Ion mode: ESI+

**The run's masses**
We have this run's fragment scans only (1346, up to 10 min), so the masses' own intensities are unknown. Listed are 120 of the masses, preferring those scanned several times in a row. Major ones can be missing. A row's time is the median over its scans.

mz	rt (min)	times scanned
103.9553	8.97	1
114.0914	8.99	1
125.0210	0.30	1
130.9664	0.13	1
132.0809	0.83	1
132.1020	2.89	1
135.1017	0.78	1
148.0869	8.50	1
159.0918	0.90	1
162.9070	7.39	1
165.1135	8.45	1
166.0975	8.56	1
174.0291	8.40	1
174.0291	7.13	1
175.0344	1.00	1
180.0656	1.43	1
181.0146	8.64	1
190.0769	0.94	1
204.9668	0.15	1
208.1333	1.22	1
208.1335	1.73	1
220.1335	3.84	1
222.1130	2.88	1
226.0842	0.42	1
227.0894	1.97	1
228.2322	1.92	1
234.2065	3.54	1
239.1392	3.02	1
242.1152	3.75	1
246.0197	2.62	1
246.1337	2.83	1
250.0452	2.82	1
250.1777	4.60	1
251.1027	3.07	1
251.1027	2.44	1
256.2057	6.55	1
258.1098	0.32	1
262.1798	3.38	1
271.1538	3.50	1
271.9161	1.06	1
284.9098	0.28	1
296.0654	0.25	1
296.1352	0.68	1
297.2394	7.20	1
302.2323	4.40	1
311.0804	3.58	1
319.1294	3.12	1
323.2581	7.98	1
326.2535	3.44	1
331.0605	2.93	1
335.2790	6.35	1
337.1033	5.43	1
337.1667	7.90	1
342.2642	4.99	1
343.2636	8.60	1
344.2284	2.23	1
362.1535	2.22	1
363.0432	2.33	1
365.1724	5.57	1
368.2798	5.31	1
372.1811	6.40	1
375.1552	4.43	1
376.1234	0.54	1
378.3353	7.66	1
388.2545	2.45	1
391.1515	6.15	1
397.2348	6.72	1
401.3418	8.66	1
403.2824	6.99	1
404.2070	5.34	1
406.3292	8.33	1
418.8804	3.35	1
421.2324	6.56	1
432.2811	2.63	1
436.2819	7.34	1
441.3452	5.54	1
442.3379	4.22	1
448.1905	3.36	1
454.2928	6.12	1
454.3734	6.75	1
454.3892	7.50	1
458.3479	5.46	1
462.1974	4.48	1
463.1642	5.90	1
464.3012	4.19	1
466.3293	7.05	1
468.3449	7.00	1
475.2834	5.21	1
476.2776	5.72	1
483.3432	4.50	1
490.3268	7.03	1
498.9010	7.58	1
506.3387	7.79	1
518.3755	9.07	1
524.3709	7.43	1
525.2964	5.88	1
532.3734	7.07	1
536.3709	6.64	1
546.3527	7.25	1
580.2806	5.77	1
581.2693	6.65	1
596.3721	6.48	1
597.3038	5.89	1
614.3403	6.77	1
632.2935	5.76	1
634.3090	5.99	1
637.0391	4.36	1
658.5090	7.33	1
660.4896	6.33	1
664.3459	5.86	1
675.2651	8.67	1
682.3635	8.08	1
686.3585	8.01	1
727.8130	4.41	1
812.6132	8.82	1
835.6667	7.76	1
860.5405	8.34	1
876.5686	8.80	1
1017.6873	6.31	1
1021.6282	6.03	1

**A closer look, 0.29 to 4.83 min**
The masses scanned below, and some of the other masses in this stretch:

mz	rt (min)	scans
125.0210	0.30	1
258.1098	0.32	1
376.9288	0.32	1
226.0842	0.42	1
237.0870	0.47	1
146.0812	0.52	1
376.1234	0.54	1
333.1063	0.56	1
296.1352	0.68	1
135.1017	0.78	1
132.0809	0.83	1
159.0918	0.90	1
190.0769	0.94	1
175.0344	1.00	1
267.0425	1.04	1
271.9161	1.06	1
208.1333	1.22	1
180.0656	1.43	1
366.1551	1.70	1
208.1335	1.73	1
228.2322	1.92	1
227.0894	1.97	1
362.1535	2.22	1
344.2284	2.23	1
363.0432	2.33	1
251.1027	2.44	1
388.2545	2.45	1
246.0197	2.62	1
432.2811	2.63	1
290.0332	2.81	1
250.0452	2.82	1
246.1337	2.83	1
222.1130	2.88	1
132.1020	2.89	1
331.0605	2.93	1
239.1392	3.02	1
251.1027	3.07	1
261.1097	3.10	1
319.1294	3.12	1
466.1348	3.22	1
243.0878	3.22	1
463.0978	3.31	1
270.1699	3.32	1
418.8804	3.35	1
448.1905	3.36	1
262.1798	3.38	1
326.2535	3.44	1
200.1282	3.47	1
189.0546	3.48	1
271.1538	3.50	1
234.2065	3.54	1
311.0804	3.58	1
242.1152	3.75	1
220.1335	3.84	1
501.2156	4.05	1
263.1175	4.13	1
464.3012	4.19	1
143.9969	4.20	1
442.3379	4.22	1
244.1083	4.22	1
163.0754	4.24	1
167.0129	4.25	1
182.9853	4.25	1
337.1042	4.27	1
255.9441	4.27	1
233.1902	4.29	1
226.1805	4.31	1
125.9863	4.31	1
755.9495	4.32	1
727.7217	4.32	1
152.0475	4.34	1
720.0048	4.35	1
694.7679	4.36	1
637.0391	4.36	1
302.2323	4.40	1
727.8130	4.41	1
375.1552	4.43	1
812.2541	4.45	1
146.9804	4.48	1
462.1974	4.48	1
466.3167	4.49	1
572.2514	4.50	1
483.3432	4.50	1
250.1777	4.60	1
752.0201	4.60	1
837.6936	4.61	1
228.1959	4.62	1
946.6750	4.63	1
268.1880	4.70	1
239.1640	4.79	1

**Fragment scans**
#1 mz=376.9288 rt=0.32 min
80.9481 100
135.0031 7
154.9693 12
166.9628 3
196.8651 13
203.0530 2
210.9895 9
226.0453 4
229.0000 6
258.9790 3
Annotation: Reads as inorganic or metal-containing ion. (p = 0.80)

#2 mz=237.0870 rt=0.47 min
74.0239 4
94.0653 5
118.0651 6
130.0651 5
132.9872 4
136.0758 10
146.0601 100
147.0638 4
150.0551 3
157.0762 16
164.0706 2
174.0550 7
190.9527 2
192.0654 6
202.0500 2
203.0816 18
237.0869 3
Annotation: Likely formula C11H12N2O4 ([M+H]+, ion C11H13N2O4+). (p = 0.96).
Possible structures for C11H12N2O4 [M+H]+ (probability): 0.22 O=C(O)C1CC2(OO)c3ccccc3NC2N1; 0.11 NC(CC12OOC1Nc1ccccc12)C(=O)O; 0.08 Formylkynurenine, NC(CC(=O)c1ccccc1NC=O)C(=O)O; 0.07 O=C(O)C1CC2c3ccccc3N(O)C2(O)N1; 0.06 2-amino-3-[(3S)-3-hydroperoxyindol-3-yl]propanoic acid, NC(CC1(OO)C=Nc2ccccc21)C(=O)O; 0.46 something else
Peaks: m/z 74.0239 C2H4NO2+ (C9H9NO2 lost); m/z 94.0653 C6H8N+ (C5H5NO4 lost); m/z 118.0651 C8H8N+ (C3H5NO4 lost); m/z 130.0651 C9H8N+ (C2H5NO4 lost); m/z 136.0758 C8H10NO+ (C3H3NO3 lost); m/z 146.0601 C9H8NO+ (C2H5NO3 lost); m/z 157.0762 C10H9N2+ (CH4O4 lost); m/z 174.0550 C10H8NO2+ (CH5NO2 lost); m/z 192.0654 C10H10NO3+ (CH3NO lost); m/z 237.0869 precursor

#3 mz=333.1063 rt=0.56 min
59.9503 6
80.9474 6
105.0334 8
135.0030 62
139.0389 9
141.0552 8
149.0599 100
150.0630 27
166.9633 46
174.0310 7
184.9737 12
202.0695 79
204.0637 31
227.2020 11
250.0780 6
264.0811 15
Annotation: Likely Glutamyltyrosine, NC(CCC(=O)NC(Cc1ccc(O)cc1)C(=O)O)C(=O)O (C14H18N2O6, [M+Na]+). (p = 0.82). Class: Carboxylic acids and derivatives. This ion alone may not settle the call.
Peaks: m/z 105.0334 C7H5O+; m/z 135.0030 C2H3N2O5+ (C12H15NaO lost); m/z 139.0389 C7H7O3+ (C7H11N2NaO3 lost); m/z 141.0552 C7H9O3+ (C7H9N2NaO3 lost); m/z 149.0599 C9H9O2+ (C5H9N2NaO4 lost); m/z 202.0695 C6H13NNaO5+ (C8H5NO lost); m/z 204.0637 C9H11NNaO3+ (C5H7NO3 lost)

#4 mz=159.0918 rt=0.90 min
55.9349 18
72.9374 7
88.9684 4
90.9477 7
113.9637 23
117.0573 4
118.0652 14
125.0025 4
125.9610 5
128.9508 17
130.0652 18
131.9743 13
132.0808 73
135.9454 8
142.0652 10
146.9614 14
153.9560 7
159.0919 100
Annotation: The ion is C10H11N2+. (p = 0.96).
Peaks: m/z 118.0652 C8H8N+ (C2H3N lost); m/z 130.0652 C9H8N+ (CH3N lost); m/z 132.0808 C9H10N+ (HCN lost); m/z 142.0652 C10H8N+ (NH3 lost); m/z 159.0919 precursor

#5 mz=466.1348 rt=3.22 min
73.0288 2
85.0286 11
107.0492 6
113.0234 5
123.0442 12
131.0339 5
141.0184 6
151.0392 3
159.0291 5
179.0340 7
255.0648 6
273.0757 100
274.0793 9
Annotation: Likely formula C21H20O11 ([M+NH4]+, ion C21H24NO11+). (p = 1.00).
Peaks: m/z 85.0286 C4H5O2+; m/z 107.0492 C7H7O+; m/z 113.0234 C5H5O3+; m/z 123.0442 C7H7O2+; m/z 131.0339 C5H7O4+; m/z 141.0184 C6H5O4+; m/z 159.0291 C6H7O5+; m/z 179.0340 C9H7O4+; m/z 255.0648 C15H11O4+; m/z 273.0757 C15H13O5+ (C6H11NO6 lost)

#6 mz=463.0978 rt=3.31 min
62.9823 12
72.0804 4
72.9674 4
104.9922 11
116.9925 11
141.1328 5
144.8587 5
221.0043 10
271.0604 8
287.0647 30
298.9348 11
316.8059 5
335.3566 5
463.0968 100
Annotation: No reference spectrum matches. Formula: undetermined. Losses from the precursor: C6H8O6 to 287.0647. By mass alone: 72.0804 C4H10N+.

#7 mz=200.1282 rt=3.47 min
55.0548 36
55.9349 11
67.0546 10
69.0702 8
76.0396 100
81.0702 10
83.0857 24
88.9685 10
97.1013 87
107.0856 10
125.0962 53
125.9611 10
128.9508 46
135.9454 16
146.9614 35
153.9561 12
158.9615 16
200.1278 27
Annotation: The ion is C10H18NO3+. (p = 1.00). Class: Carboxylic acids and derivatives.
Peaks: m/z 55.0548 C4H7+ (C6H11NO3 lost); m/z 67.0546 C5H7+ (C5H11NO3 lost); m/z 69.0702 C5H9+ (C5H9NO3 lost); m/z 76.0396 C2H6NO2+ (C8H12O lost); m/z 81.0702 C6H9+ (C4H9NO3 lost); m/z 83.0857 C6H11+ (C4H7NO3 lost); m/z 97.1013 C7H13+ (C3H5NO3 lost); m/z 107.0856 C8H11+ (C2H7NO3 lost); m/z 125.0962 C8H13O+ (C2H5NO2 lost); m/z 200.1278 precursor

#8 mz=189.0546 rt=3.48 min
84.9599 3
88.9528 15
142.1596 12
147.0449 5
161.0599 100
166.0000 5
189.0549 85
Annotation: The ion is C11H9O3+. (p = 0.99).
Peaks: m/z 147.0449 C9H7O2+ (C2H2O lost); m/z 161.0599 C10H9O2+ (CO lost); m/z 189.0549 precursor

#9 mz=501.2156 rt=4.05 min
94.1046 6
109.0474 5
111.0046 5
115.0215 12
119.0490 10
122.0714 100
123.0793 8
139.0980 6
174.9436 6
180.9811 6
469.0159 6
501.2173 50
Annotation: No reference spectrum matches. Formula: undetermined. By mass alone: 139.0980 C6H11N4+, 122.0714 C6H8N3+.

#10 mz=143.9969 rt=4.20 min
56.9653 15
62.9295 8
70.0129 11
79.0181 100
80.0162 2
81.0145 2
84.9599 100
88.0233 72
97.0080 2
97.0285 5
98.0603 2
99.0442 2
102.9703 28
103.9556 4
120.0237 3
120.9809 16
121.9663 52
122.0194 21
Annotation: Reads as inorganic or metal-containing ion. This scan alone may not settle the call. (p = 0.78)

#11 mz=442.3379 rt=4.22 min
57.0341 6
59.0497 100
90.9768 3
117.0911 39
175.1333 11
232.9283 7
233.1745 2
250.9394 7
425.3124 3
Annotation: Likely PPG (7), CC(O)COC(C)COC(C)COC(C)COC(C)COC(C)COC(C)CO (C21H44O8, [M+NH4]+). (p = 0.85). Class: Organooxygen compounds.
Possible structures for C21H44O8 [M+NH4]+ (probability): 0.85 PPG (7), CC(O)COC(C)COC(C)COC(C)COC(C)COC(C)COC(C)CO; 0.03 CC(O)COCC(C)OCC(C)OCC(C)OCC(C)OCC(C)OCC(C)O; 0.12 something else
Peaks: m/z 57.0341 C3H5O+; m/z 59.0497 C3H7O+; m/z 117.0911 C6H13O2+; m/z 175.1333 C9H19O3+

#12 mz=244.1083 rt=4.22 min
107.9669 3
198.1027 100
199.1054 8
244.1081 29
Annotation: Likely formula C13H13N3O2 ([M+H]+, ion C13H14N3O2+). (p = 0.87).
Peaks: m/z 198.1027 C12H12N3+ (CH2O2 lost); m/z 244.1081 precursor

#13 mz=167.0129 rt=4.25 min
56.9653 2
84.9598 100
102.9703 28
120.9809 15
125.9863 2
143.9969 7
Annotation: Reads as inorganic or metal-containing ion. (p = 0.80)

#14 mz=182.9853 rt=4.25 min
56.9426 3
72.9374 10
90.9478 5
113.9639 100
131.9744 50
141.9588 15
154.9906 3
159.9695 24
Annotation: Reads as inorganic or metal-containing ion. (p = 0.80)

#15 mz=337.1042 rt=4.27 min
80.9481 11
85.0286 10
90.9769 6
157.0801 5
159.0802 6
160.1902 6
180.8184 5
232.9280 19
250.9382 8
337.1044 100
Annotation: Ion formula probably C18H18NaO5+. This ion alone may not settle the call.

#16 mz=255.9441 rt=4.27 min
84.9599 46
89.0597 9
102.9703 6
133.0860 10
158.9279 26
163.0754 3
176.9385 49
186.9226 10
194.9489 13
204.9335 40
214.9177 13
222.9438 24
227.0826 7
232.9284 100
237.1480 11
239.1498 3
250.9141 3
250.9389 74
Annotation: Reads as inorganic or metal-containing ion. (p = 0.80)

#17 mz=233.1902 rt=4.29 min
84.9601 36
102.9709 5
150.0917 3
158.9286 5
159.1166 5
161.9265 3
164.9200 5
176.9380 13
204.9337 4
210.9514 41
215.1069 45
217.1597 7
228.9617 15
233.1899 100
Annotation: Ion formula probably C16H25O+. This ion alone may not settle the call. Some main peaks are unassigned, so the spectrum may be mixed.

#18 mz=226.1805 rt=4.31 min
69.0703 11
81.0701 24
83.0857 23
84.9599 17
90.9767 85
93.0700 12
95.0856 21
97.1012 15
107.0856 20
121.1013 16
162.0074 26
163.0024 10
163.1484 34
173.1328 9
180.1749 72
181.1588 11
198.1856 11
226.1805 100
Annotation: Ion formula probably C13H24NO2+. (p = 0.88).
Peaks: m/z 69.0703 C5H9+ (C8H15NO2 lost); m/z 81.0701 C6H9+ (C7H15NO2 lost); m/z 83.0857 C6H11+ (C7H13NO2 lost); m/z 93.0700 C7H9+ (C6H15NO2 lost); m/z 95.0856 C7H11+ (C6H13NO2 lost); m/z 97.1012 C7H13+ (C6H11NO2 lost); m/z 107.0856 C8H11+ (C5H13NO2 lost); m/z 121.1013 C9H13+ (C4H11NO2 lost); m/z 163.1484 C12H19+ (CH5NO2 lost); m/z 173.1328 C13H17+ (2 H2O + NH3 lost); m/z 180.1749 C12H22N+ (CH2O2 lost); m/z 181.1588 C12H21O+ (CH3NO lost); m/z 198.1856 C12H24NO+ (CO lost); m/z 226.1805 precursor

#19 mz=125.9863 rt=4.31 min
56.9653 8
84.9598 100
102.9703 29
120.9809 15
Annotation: Reads as calcium adduct ion (CaC3H4NO2+). (p = 0.65)

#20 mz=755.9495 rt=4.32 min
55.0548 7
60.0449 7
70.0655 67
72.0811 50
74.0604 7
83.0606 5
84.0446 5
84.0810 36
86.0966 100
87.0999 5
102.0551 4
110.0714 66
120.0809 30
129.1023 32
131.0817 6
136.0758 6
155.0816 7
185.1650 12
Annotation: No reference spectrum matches. Formula: undetermined. By mass alone: 155.0816 C7H11N2O2+, 136.0758 C8H10NO+, 131.0817 C5H11N2O2+, 129.1023 C6H13N2O+, 120.0809 C8H10N+, 110.0714 C5H8N3+, 86.0966 C5H12N+, 84.0810 C5H10N+, 74.0604 C3H8NO+, 72.0811 C4H10N+, 70.0655 C4H8N+, 60.0449 C2H6NO+, 55.0548 C4H7+. Possible markers: 120.0809 (phenylalanine immonium), 110.0714 (histidine immonium), 86.0966 (leucine or isoleucine immonium).

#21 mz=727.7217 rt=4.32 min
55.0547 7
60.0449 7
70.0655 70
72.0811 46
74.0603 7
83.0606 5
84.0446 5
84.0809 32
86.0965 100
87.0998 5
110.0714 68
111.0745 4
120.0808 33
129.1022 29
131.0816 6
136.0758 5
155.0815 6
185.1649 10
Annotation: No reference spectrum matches. Formula: undetermined. By mass alone: 155.0815 C7H11N2O2+, 136.0758 C8H10NO+, 131.0816 C5H11N2O2+, 129.1022 C6H13N2O+, 120.0808 C8H10N+, 110.0714 C5H8N3+, 86.0965 C5H12N+, 84.0809 C5H10N+, 83.0606 C4H7N2+, 74.0603 C3H8NO+, 72.0811 C4H10N+, 70.0655 C4H8N+, 60.0449 C2H6NO+, 55.0547 C4H7+. Possible markers: 120.0808 (phenylalanine immonium), 110.0714 (histidine immonium), 86.0965 (leucine or isoleucine immonium).

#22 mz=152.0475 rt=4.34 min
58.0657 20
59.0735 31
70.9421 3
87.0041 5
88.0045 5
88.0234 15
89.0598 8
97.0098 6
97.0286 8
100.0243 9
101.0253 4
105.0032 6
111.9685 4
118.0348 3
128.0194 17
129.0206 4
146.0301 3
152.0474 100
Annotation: Ion formula probably C6H11KNO+. This ion alone may not settle the call.

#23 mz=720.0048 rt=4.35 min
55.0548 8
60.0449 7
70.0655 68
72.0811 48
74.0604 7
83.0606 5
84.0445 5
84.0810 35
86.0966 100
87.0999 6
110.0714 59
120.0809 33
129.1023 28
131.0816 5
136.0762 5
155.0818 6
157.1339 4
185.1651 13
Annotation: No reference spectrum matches. Formula: undetermined. By mass alone: 155.0818 C7H11N2O2+, 136.0762 C8H10NO+, 131.0816 C5H11N2O2+, 129.1023 C6H13N2O+, 120.0809 C8H10N+, 110.0714 C5H8N3+, 86.0966 C5H12N+, 84.0810 C5H10N+, 74.0604 C3H8NO+, 72.0811 C4H10N+, 70.0655 C4H8N+, 60.0449 C2H6NO+, 55.0548 C4H7+. Possible markers: 120.0809 (phenylalanine immonium), 110.0714 (histidine immonium), 86.0966 (leucine or isoleucine immonium).

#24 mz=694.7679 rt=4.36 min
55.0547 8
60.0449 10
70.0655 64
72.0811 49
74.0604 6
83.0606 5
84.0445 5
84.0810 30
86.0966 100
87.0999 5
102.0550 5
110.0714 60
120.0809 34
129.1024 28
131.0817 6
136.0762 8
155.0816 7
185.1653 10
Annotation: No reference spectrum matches. Formula: undetermined. By mass alone: 155.0816 C7H11N2O2+, 136.0762 C8H10NO+, 131.0817 C5H11N2O2+, 129.1024 C6H13N2O+, 120.0809 C8H10N+, 110.0714 C5H8N3+, 86.0966 C5H12N+, 84.0810 C5H10N+, 84.0445 C4H6NO+, 74.0604 C3H8NO+, 72.0811 C4H10N+, 70.0655 C4H8N+, 60.0449 C2H6NO+, 55.0547 C4H7+. Possible markers: 120.0809 (phenylalanine immonium), 110.0714 (histidine immonium), 86.0966 (leucine or isoleucine immonium).

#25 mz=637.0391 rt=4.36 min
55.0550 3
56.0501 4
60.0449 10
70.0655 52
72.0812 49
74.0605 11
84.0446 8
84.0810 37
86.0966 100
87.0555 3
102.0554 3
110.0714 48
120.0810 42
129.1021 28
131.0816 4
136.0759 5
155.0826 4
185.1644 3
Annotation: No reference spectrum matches. Formula: undetermined. By mass alone: 136.0759 C8H10NO+, 129.1021 C6H13N2O+, 120.0810 C8H10N+, 110.0714 C5H8N3+, 86.0966 C5H12N+, 84.0810 C5H10N+, 84.0446 C4H6NO+, 74.0605 C3H8NO+, 72.0812 C4H10N+, 70.0655 C4H8N+, 60.0449 C2H6NO+. Possible markers: 120.0810 (phenylalanine immonium), 110.0714 (histidine immonium), 86.0966 (leucine or isoleucine immonium).

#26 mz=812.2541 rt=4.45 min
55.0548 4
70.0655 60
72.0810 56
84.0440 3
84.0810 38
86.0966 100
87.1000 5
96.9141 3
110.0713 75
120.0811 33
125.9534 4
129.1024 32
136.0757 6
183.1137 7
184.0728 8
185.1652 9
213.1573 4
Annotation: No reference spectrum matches. Formula: undetermined. By mass alone: 136.0757 C8H10NO+, 129.1024 C6H13N2O+, 120.0811 C8H10N+, 110.0713 C5H8N3+, 86.0966 C5H12N+, 84.0810 C5H10N+, 72.0810 C4H10N+, 70.0655 C4H8N+. Possible markers: 120.0811 (phenylalanine immonium), 110.0713 (histidine immonium), 84.0810 (lysine or pipecolate immonium).

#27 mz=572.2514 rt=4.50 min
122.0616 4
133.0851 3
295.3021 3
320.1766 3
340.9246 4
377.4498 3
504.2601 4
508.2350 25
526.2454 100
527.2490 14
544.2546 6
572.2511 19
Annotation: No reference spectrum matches. Formula: undetermined. Losses from the precursor: CH2O2 to 526.2454, CH2O2 + H2O to 508.2350.

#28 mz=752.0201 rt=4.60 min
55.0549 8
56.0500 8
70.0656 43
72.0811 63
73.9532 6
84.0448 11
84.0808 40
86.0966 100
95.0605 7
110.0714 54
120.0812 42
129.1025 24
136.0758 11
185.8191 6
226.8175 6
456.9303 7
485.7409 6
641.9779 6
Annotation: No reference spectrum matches. Formula: undetermined. By mass alone: 136.0758 C8H10NO+, 129.1025 C6H13N2O+, 120.0812 C8H10N+, 110.0714 C5H8N3+, 95.0605 C5H7N2+, 86.0966 C5H12N+, 84.0808 C5H10N+, 84.0448 C4H6NO+, 72.0811 C4H10N+, 70.0656 C4H8N+, 56.0500 C3H6N+, 55.0549 C4H7+. Possible markers: 120.0812 (phenylalanine immonium), 110.0714 (histidine immonium), 86.0966 (leucine or isoleucine immonium).

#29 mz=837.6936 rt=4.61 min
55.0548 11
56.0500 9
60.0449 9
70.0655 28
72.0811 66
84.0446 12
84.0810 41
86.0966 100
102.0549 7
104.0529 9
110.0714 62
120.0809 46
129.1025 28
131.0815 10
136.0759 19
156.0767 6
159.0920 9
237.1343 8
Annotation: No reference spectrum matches. Formula: undetermined. By mass alone: 159.0920 C10H11N2+, 156.0767 C6H10N3O2+, 136.0759 C8H10NO+, 131.0815 C5H11N2O2+, 129.1025 C6H13N2O+, 120.0809 C8H10N+, 110.0714 C5H8N3+, 102.0549 C4H8NO2+, 86.0966 C5H12N+, 84.0810 C5H10N+, 84.0446 C4H6NO+, 72.0811 C4H10N+, 70.0655 C4H8N+, 60.0449 C2H6NO+, 56.0500 C3H6N+, 55.0548 C4H7+. Possible markers: 136.0759 (tyrosine immonium), 120.0809 (phenylalanine immonium), 110.0714 (histidine immonium).

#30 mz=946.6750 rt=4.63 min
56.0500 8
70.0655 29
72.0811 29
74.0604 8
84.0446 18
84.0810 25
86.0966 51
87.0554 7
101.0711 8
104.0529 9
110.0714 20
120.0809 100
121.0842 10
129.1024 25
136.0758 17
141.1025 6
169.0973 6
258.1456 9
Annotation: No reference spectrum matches. Formula: undetermined. By mass alone: 169.0973 C8H13N2O2+, 141.1025 C7H13N2O+, 136.0758 C8H10NO+, 129.1024 C6H13N2O+, 120.0809 C8H10N+, 110.0714 C5H8N3+, 101.0711 C4H9N2O+, 87.0554 C3H7N2O+, 86.0966 C5H12N+, 84.0810 C5H10N+, 84.0446 C4H6NO+, 74.0604 C3H8NO+, 72.0811 C4H10N+, 70.0655 C4H8N+, 56.0500 C3H6N+. Possible markers: 136.0758 (tyrosine immonium), 120.0809 (phenylalanine immonium), 110.0714 (histidine immonium).

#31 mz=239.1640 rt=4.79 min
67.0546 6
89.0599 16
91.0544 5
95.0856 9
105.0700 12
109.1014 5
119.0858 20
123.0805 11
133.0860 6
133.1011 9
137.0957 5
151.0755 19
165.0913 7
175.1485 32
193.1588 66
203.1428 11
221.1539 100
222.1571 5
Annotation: Likely formula C14H22O3 ([M+H]+, ion C14H23O3+). (p = 0.99).
Possible structures for C14H22O3 [M+H]+ (probability): 0.24 3,4-Dimethyl-5-pentyl-2-furanpropanoic acid, CCCCCc1oc(CCC(=O)O)c(C)c1C; 0.76 something else
Peaks: m/z 67.0546 C5H7+ (C9H16O3 lost); m/z 91.0544 C7H7+ (C7H16O3 lost); m/z 95.0856 C7H11+ (C7H12O3 lost); m/z 105.0700 C8H9+ (C6H14O3 lost); m/z 109.1014 C8H13+ (C6H10O3 lost); m/z 119.0858 C9H11+ (C5H12O3 lost); m/z 123.0805 C8H11O+ (C6H12O2 lost); m/z 133.1011 C10H13+ (C4H10O3 lost); m/z 137.0957 C9H13O+ (C5H10O2 lost); m/z 151.0755 C9H11O2+ (C5H12O lost); m/z 165.0913 C10H13O2+ (C4H10O lost); m/z 175.1485 C13H19+ (CH2O2 + H2O lost); m/z 193.1588 C13H21O+ (CH2O2 lost); m/z 203.1428 C14H19O+ (2 H2O lost); m/z 221.1539 C14H21O2+ (H2O lost)

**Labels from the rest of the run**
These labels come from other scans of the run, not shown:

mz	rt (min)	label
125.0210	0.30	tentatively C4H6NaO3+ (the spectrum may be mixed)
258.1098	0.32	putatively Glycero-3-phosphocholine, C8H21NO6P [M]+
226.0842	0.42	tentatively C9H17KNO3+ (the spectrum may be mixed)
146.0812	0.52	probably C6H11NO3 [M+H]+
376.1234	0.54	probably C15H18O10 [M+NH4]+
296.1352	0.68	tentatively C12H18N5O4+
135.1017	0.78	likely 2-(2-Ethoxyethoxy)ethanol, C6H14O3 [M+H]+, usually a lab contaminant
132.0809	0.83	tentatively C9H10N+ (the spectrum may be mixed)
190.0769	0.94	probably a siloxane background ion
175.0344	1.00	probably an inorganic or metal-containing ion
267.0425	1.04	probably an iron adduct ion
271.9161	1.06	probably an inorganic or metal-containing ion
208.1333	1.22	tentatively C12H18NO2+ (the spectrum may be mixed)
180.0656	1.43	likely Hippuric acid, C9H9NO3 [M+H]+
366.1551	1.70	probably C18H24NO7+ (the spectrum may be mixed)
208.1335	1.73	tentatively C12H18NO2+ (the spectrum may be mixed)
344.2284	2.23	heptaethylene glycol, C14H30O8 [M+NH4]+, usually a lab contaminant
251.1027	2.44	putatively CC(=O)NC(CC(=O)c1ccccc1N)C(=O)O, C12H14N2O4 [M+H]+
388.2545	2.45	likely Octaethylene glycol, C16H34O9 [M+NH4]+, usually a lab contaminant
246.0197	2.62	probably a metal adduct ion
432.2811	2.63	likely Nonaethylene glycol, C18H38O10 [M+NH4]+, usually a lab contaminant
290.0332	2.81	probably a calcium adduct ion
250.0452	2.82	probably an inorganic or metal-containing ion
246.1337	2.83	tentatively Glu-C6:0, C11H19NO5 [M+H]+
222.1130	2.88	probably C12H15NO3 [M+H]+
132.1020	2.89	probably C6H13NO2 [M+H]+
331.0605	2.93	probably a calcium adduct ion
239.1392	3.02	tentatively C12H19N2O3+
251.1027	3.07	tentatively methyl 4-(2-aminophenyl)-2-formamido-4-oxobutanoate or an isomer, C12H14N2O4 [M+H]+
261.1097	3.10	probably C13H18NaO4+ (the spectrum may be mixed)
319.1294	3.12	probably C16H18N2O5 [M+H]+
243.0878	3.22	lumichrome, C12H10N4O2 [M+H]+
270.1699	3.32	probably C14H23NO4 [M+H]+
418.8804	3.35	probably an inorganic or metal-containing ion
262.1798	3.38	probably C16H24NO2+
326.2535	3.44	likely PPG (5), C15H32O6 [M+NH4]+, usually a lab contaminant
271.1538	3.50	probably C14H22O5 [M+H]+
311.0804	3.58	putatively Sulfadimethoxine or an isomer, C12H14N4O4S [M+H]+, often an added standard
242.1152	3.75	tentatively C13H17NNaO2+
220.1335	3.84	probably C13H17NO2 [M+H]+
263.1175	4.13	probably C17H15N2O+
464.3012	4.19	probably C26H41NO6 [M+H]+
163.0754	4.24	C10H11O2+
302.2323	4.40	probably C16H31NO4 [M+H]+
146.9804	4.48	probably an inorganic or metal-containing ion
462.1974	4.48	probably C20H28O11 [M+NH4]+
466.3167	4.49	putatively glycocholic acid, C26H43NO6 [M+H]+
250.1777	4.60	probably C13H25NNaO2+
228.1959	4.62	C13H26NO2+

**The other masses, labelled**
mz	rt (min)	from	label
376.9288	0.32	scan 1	probably an inorganic or metal-containing ion
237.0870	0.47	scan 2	probably C11H12N2O4 [M+H]+
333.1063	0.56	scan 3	likely Glutamyltyrosine, C14H18N2O6 [M+Na]+
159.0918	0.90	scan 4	C10H11N2+
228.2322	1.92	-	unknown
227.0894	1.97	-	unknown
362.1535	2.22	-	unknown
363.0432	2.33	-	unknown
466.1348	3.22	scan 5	probably C21H20O11 [M+NH4]+
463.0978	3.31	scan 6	unknown
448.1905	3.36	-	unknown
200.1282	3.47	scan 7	C10H18NO3+
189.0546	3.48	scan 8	C11H9O3+
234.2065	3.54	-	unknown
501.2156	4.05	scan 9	unknown
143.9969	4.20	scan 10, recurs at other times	probably an inorganic or metal-containing ion (perhaps background, or a peak's tail)
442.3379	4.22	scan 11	likely PPG (7), C21H44O8 [M+NH4]+, usually a lab contaminant
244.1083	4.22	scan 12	probably C13H13N3O2 [M+H]+
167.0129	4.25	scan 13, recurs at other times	probably an inorganic or metal-containing ion (perhaps background, or a peak's tail)
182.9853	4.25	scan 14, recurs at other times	probably an inorganic or metal-containing ion (perhaps background, or a peak's tail)
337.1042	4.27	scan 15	tentatively C18H18NaO5+
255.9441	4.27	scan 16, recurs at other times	probably an inorganic or metal-containing ion (perhaps background, or a peak's tail)
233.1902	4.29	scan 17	tentatively C16H25O+ (the spectrum may be mixed)
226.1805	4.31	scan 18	tentatively C13H24NO2+
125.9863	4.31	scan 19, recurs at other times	probably a calcium adduct ion (perhaps background, or a peak's tail)
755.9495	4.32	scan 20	unknown
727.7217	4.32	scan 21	unknown
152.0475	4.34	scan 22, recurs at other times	tentatively C6H11KNO+ (perhaps background, or a peak's tail)
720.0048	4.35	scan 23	unknown
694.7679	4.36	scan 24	unknown
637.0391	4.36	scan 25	unknown
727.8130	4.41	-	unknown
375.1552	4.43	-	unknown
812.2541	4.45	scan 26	unknown
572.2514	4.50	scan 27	unknown
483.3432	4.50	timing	probably [M+NH4]+ of the molecule that gives 466.3167 (putatively glycocholic acid)
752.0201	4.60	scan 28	unknown
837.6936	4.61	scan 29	unknown
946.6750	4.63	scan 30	unknown
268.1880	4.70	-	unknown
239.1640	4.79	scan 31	probably C14H22O3 [M+H]+

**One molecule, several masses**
- At 4.49 min, 2 masses probably come from one molecule, putatively glycocholic acid (C26H43NO6): 466.3167 [M+H]+ and 483.3432 [M+NH4]+.